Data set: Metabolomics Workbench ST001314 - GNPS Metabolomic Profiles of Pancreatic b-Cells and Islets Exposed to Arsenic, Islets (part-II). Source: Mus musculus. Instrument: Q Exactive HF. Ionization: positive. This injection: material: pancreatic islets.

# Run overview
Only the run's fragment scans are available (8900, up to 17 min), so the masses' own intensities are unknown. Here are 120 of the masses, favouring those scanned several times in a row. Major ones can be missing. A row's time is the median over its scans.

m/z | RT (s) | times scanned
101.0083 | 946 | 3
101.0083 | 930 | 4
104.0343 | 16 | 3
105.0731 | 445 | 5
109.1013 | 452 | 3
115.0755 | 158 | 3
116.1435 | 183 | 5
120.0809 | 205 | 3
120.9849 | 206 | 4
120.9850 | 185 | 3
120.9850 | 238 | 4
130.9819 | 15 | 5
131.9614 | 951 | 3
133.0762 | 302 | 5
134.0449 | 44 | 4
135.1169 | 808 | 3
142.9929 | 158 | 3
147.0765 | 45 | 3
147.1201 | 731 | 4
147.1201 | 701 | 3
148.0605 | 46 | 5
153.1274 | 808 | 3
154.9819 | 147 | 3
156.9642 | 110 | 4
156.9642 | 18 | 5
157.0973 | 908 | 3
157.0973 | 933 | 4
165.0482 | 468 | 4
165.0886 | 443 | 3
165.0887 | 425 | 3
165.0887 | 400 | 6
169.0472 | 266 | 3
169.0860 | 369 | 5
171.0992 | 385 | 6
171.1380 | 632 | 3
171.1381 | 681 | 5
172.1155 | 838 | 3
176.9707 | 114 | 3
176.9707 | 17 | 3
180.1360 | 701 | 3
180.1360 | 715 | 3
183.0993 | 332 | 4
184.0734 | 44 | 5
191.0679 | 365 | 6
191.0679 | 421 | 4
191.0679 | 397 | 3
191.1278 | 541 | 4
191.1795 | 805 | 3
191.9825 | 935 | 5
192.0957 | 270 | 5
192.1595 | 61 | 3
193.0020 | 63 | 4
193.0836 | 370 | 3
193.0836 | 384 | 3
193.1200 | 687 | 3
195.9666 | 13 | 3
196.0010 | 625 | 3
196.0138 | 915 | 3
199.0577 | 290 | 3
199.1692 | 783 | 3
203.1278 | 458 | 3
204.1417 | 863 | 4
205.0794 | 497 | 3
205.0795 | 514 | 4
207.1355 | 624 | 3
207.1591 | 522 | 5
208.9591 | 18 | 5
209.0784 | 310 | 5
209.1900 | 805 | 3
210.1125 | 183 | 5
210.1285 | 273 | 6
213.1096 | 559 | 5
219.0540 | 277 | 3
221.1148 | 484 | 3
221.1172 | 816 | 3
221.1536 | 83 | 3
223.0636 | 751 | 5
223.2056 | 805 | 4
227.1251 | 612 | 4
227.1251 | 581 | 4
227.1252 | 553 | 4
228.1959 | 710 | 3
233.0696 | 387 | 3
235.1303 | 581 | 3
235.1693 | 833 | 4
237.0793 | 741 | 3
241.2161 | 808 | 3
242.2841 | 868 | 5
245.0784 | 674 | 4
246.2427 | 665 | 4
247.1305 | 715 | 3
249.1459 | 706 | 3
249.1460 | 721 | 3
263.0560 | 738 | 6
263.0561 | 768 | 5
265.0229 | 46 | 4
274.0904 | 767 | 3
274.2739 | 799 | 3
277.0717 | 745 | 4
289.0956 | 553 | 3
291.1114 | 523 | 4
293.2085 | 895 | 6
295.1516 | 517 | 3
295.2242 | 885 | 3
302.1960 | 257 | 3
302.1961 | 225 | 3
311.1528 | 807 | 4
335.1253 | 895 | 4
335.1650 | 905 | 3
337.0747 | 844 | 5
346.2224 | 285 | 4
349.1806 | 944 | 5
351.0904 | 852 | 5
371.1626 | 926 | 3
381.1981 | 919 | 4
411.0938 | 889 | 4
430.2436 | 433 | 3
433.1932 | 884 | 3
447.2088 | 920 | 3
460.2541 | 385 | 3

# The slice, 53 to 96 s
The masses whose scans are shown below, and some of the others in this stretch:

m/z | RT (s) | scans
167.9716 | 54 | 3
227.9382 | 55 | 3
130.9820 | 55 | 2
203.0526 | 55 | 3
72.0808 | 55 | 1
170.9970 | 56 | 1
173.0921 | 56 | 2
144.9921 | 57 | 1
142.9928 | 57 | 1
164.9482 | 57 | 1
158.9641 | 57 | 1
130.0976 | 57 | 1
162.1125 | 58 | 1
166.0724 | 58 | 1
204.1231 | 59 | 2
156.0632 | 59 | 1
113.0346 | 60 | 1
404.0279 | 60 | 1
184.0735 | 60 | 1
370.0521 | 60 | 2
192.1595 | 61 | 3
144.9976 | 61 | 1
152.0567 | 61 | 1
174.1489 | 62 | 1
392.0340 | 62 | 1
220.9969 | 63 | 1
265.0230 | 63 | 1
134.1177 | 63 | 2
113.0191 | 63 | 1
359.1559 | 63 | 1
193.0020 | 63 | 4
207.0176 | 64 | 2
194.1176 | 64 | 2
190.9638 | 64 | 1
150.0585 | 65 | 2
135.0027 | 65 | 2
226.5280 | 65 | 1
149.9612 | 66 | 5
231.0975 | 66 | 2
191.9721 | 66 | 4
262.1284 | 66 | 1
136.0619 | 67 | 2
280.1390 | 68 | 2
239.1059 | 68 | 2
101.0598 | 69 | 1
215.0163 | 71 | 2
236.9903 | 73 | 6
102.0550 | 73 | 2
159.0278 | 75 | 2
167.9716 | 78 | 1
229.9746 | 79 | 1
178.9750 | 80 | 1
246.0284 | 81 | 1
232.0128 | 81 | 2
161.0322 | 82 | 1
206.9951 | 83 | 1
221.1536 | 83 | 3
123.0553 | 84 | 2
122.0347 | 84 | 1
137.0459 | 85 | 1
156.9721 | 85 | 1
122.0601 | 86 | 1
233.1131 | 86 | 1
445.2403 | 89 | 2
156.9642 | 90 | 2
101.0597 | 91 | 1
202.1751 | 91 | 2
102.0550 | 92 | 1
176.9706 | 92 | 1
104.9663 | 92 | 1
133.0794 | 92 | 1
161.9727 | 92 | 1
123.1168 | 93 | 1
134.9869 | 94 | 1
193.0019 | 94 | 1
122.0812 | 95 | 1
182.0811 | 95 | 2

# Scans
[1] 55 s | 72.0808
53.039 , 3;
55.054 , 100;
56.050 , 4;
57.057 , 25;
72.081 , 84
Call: Ion formula C4H10N+; adduct and structure open. Confidence 1.00.
Peak formulas, by exact mass:
55.054 = C4H7+ (NH3 lost)
56.050 = C3H6N+ (CH4 lost)
72.081 = C4H10N+ (precursor)

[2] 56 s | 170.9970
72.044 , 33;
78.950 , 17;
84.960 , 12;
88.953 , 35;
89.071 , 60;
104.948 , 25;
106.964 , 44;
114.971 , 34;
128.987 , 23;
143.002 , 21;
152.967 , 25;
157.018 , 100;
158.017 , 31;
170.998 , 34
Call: Likely inorganic or metal-containing ion. Confidence 0.80.

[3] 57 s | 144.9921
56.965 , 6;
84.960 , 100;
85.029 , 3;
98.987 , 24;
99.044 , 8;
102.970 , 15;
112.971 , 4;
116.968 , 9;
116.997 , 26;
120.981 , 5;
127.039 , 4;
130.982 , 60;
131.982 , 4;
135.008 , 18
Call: Likely inorganic or metal-containing ion. Confidence 0.80.

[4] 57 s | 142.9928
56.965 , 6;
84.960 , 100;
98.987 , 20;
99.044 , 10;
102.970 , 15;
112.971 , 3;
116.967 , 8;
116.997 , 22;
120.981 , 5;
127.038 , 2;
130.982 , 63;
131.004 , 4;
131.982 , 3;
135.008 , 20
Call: Likely inorganic or metal-containing ion. Confidence 0.80.

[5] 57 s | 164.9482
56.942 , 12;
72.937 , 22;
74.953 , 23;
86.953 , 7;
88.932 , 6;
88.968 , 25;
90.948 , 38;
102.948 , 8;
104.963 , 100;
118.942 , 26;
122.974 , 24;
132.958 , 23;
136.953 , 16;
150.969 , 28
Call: Reads as iron adduct ion (FeC2H5O5+). Confidence 0.97.

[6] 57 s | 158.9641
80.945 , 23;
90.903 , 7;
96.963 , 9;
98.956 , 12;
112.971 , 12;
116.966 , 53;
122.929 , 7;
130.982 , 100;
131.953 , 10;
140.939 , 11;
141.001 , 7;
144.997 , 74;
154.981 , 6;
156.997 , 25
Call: Likely salt cluster ion. Confidence 0.80.

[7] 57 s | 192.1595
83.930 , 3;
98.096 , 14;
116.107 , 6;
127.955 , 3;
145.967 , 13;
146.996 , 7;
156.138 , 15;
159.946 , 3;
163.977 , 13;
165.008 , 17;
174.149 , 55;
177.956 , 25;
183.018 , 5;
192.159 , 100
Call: Tentatively Triisopropanolamine, CC(O)CN(CC(C)O)CC(C)O or a related isomer (C9H21NO3, [M+H]+). Confidence 0.62.
Peak formulas, by exact mass:
98.096 = C6H12N+
116.107 = C6H14NO+ (C3H8O2 lost)
156.138 = C9H18NO+ (2 H2O lost)
174.149 = C9H20NO2+ (H2O lost)
192.159 = C9H22NO3+ (precursor)
Chance of each structure for C9H21NO3 [M+H]+:
0.48 Triisopropanolamine, CC(O)CN(CC(C)O)CC(C)O
0.04 1-[2-hydroxypropan-2-yl(1-hydroxypropyl)amino]propan-1-ol, CCC(O)N(C(O)CC)C(C)(C)O
0.48 other

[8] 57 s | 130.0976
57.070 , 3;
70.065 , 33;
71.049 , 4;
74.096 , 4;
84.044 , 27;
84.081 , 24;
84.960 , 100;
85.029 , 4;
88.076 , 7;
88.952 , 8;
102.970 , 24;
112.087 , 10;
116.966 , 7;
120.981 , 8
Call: Tentative composition C5H12N3O+.

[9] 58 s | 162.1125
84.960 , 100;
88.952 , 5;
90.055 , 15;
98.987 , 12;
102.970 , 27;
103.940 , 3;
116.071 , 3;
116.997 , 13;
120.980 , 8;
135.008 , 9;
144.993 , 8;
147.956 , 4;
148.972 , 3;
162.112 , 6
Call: Tentative composition C7H16NO3+. This spectrum alone may not be enough to confirm it. Much of the strong signal is not assigned to this ion.

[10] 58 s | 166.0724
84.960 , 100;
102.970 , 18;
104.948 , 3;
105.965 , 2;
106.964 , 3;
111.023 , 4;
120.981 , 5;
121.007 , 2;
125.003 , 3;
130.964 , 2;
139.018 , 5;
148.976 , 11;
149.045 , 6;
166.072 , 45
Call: Tentative composition C6H8N5O+. This spectrum alone may not be enough to confirm it. Much of the strong signal is not assigned to this ion.

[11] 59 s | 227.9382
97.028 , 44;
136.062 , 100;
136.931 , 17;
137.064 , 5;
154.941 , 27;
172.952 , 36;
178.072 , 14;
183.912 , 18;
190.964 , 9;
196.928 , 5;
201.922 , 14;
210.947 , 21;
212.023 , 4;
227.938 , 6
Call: Likely inorganic or metal-containing ion. Confidence 0.80.

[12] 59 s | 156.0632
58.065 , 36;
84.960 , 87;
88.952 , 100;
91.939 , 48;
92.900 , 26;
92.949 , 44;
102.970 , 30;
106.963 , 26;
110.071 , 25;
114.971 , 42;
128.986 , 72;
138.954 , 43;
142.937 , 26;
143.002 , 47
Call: Likely inorganic or metal-containing ion. Confidence 0.80.

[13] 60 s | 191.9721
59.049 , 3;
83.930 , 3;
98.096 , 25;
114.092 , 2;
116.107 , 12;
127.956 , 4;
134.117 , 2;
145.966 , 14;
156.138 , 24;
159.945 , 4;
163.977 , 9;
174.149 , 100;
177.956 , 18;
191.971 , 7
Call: Likely inorganic or metal-containing ion. This scan alone may not settle the call. Confidence 0.78.

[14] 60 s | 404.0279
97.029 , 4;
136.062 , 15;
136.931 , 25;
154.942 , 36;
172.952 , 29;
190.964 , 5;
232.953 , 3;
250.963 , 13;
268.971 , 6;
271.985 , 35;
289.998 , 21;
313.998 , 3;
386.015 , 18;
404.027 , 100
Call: Likely inorganic or metal-containing ion. Confidence 0.80.

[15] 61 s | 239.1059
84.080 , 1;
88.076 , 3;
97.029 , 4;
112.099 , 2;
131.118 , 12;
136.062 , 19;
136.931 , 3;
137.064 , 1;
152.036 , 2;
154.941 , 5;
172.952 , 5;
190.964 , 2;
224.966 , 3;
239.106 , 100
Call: Ion formula C8H19N2O4S+; adduct and structure open.

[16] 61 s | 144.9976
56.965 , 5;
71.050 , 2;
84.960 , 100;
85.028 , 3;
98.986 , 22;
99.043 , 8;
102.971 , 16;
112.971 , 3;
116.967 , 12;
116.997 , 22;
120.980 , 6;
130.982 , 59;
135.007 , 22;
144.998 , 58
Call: Likely inorganic or metal-containing ion. Confidence 0.80.

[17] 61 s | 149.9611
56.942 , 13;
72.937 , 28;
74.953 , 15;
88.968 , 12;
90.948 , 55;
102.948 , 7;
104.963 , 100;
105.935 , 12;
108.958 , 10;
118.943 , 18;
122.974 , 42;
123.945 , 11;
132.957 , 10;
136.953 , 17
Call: Likely inorganic or metal-containing ion. Confidence 0.80.

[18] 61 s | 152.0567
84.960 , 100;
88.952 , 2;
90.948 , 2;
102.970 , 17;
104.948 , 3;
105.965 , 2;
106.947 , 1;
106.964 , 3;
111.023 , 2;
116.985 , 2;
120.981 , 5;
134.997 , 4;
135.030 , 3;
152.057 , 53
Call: Tentative composition C5H6N5O+. This spectrum alone may not be enough to confirm it. Much of the strong signal is not assigned to this ion.

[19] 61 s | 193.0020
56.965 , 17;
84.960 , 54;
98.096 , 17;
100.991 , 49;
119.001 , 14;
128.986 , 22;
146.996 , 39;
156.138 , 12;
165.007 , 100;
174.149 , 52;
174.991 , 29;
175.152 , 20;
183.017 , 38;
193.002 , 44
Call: Reads as calcium adduct ion (CaC4H9O6+). Confidence 0.62.

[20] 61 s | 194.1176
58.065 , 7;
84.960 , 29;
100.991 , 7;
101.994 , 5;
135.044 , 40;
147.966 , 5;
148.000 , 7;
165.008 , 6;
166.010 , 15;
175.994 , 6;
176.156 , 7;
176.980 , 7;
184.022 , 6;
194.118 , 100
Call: Likely formula C11H15NO2 ([M+H]+, ion C11H16NO2+).

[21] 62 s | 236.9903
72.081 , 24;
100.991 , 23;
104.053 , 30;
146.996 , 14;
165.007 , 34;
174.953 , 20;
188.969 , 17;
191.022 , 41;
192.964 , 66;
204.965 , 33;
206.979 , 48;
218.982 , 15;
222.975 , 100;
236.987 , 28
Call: Likely inorganic or metal-containing ion. This scan alone may not settle the call. Confidence 0.78.

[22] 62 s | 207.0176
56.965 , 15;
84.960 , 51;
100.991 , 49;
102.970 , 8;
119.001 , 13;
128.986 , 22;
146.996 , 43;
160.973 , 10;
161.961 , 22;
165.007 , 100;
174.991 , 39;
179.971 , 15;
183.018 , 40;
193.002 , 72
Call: Reads as calcium adduct ion (CaC6H10NO3Na+). Confidence 0.79.

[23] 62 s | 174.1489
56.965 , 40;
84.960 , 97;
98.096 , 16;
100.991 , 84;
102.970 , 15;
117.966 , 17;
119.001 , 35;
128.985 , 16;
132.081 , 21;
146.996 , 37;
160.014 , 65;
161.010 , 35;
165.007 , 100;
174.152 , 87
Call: Comes out with scan 7, and the two masses fit one molecule, C9H21NO3, as [M+H]+ there and [M+H-H2O]+ here. From this scan alone: Not annotated.

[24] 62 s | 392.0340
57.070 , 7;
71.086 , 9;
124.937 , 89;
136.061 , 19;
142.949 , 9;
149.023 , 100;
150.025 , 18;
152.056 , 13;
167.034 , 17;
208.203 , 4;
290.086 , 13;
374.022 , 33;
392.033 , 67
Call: Unknown.

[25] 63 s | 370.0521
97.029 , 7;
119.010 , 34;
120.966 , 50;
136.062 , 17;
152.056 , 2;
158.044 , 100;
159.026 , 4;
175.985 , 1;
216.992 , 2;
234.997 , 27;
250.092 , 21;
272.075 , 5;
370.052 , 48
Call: [M+Na]+, C10H14N5O7P, c12ncnc(N)c1ncn2C1OC(COP(=O)(O)O)C(O)C1O, adenosine 5'-monophosphate [level 2].
Peak formulas, by exact mass:
97.029 = C5H5O2+
119.010 = C5H4NaO2+
136.062 = C5H6N5+ protonated adenine
158.044 = C5H5N5Na+
234.997 = C5H9NaO7P+
370.052 = C10H14N5NaO7P+ (precursor)

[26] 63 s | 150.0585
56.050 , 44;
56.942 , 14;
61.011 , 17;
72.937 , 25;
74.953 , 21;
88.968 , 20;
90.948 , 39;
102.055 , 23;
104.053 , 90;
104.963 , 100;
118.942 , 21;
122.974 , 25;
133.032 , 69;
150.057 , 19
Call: Ion formula C5H12NO2S+; adduct and structure open. Much of the strong signal is not assigned to this ion.

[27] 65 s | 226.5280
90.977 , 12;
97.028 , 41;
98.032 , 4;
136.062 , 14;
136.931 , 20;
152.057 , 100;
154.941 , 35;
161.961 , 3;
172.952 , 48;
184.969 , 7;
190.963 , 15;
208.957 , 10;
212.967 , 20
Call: Likely inorganic or metal-containing ion. Confidence 0.65.

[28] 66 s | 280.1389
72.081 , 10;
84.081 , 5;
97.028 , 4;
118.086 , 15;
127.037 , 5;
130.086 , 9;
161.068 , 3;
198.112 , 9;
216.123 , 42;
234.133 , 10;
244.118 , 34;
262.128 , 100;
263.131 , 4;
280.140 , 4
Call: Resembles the [M+H]+ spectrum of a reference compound (CC(C)CC(NC(C=O)C(O)C(O)C(O)CO)C(=O)O, m/z 294.1547); the precursor differs by -CH2. Likely C11H21NO7, observed as [M+H]+. The formula is firmer than the structure.
Peak formulas, by exact mass:
72.081 = C4H10N+
97.028 = C5H5O2+
118.086 = C5H12NO2+
198.112 = C10H16NO3+
216.123 = C10H18NO4+ (CH2O2 + H2O lost)
234.133 = C10H20NO5+ (CH2O2 lost)
244.118 = C11H18NO5+ (2 H2O lost)
262.128 = C11H20NO6+ (H2O lost)
280.140 = C11H22NO7+ (precursor)

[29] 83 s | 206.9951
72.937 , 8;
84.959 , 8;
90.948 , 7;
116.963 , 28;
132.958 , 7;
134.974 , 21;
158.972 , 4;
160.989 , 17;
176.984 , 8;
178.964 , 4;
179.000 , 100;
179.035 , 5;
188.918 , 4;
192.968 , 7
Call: Reads as iron adduct ion (FeC5H11O5+). Confidence 0.88.

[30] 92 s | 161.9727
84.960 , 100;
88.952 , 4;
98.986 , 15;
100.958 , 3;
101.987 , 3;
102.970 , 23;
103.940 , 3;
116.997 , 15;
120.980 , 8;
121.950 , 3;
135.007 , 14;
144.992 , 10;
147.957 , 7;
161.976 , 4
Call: Likely inorganic or metal-containing ion. Confidence 0.65.

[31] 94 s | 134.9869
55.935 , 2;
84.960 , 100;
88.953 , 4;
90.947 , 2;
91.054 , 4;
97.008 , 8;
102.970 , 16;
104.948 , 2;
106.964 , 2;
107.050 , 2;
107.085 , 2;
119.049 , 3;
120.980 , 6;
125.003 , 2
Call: Likely inorganic or metal-containing ion. Confidence 0.80.

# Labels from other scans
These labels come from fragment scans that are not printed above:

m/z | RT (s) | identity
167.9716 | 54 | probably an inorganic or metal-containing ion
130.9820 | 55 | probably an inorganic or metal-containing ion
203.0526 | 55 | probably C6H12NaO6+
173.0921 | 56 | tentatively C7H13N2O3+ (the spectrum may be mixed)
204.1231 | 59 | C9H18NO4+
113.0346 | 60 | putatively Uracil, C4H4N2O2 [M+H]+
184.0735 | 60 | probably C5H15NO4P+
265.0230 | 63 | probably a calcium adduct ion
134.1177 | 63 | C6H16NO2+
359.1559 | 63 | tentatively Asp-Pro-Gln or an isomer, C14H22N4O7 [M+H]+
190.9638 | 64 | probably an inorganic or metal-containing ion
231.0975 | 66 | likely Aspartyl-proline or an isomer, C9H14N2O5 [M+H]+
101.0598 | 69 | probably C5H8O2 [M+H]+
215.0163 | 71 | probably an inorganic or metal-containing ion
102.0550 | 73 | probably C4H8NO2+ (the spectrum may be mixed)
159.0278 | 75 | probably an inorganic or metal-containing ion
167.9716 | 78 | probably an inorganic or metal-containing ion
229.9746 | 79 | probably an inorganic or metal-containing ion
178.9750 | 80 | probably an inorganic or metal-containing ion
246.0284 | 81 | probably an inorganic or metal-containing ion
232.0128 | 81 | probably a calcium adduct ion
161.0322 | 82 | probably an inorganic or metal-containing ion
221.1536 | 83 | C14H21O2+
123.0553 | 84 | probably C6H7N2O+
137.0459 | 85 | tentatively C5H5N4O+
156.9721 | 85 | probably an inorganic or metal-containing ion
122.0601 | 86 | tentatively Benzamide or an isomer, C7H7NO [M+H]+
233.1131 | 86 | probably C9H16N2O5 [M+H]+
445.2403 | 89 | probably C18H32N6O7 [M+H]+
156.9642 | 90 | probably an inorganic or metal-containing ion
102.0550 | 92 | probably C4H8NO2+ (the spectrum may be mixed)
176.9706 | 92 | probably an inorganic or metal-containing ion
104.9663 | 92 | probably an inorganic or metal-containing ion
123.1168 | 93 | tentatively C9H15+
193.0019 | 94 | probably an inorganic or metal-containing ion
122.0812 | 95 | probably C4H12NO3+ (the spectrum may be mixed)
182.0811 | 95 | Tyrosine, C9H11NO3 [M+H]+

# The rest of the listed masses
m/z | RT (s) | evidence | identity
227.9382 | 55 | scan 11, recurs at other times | probably an inorganic or metal-containing ion (perhaps background, or a peak's tail)
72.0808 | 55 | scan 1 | C4H10N+
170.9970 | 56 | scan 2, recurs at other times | probably an inorganic or metal-containing ion (perhaps background, or a peak's tail)
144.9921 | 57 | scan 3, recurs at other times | probably an inorganic or metal-containing ion (perhaps background, or a peak's tail)
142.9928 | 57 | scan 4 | probably an inorganic or metal-containing ion
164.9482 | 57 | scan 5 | probably an iron adduct ion
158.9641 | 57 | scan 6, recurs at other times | probably a salt cluster ion (perhaps background, or a peak's tail)
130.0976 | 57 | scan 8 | tentatively C5H12N3O+
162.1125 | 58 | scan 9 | tentatively C7H16NO3+ (the spectrum may be mixed)
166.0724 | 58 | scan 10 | tentatively C6H8N5O+ (the spectrum may be mixed)
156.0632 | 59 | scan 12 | probably an inorganic or metal-containing ion
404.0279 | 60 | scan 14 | probably an inorganic or metal-containing ion
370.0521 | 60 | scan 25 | putatively adenosine 5'-monophosphate, C10H14N5O7P [M+Na]+
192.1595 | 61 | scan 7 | tentatively Triisopropanolamine or an isomer, C9H21NO3 [M+H]+, usually a lab contaminant
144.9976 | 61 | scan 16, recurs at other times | probably an inorganic or metal-containing ion (perhaps background, or a peak's tail)
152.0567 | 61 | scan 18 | tentatively C5H6N5O+ (the spectrum may be mixed)
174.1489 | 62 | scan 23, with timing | probably [M+H-H2O]+ of the molecule that gives 192.1595 (tentatively Triisopropanolamine or an isomer), usually a lab contaminant
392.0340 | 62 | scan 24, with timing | probably [M+2Na-H]+ of the molecule that gives 370.0521 (putatively adenosine 5'-monophosphate)
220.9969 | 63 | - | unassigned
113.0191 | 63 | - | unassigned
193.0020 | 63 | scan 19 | probably a calcium adduct ion
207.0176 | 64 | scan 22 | probably a calcium adduct ion
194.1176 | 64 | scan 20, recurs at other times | probably C11H15NO2 [M+H]+ (perhaps background, or a peak's tail)
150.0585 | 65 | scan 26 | probably C5H12NO2S+ (the spectrum may be mixed)
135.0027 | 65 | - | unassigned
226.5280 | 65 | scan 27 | probably an inorganic or metal-containing ion
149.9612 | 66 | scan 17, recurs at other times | probably an inorganic or metal-containing ion (perhaps background, or a peak's tail)
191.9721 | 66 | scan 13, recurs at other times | probably an inorganic or metal-containing ion (perhaps background, or a peak's tail)
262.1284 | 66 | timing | probably [M+H-H2O]+ of the molecule that gives 280.1390 (C11H21NO7)
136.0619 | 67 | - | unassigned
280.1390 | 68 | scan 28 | probably C11H21NO7 [M+H]+
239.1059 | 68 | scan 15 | probably C8H19N2O4S+
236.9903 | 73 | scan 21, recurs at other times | probably an inorganic or metal-containing ion (perhaps background, or a peak's tail)
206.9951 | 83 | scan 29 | probably an iron adduct ion
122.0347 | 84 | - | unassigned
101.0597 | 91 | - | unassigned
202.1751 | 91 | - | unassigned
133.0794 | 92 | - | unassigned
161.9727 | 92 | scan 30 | probably an inorganic or metal-containing ion
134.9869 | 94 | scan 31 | probably an inorganic or metal-containing ion

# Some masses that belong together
- At 60 s, 2 masses probably come from one molecule, putatively adenosine 5'-monophosphate (C10H14N5O7P): 370.0521 [M+Na]+ and 392.0340 [M+2Na-H]+.
- At 61 s, 2 masses probably come from one molecule, tentatively Triisopropanolamine or an isomer (C9H21NO3), usually a lab contaminant: 192.1595 [M+H]+ and 174.1489 [M+H-H2O]+.
- At 68 s, 2 masses probably come from one molecule, C11H21NO7: 280.1390 [M+H]+ and 262.1284 [M+H-H2O]+.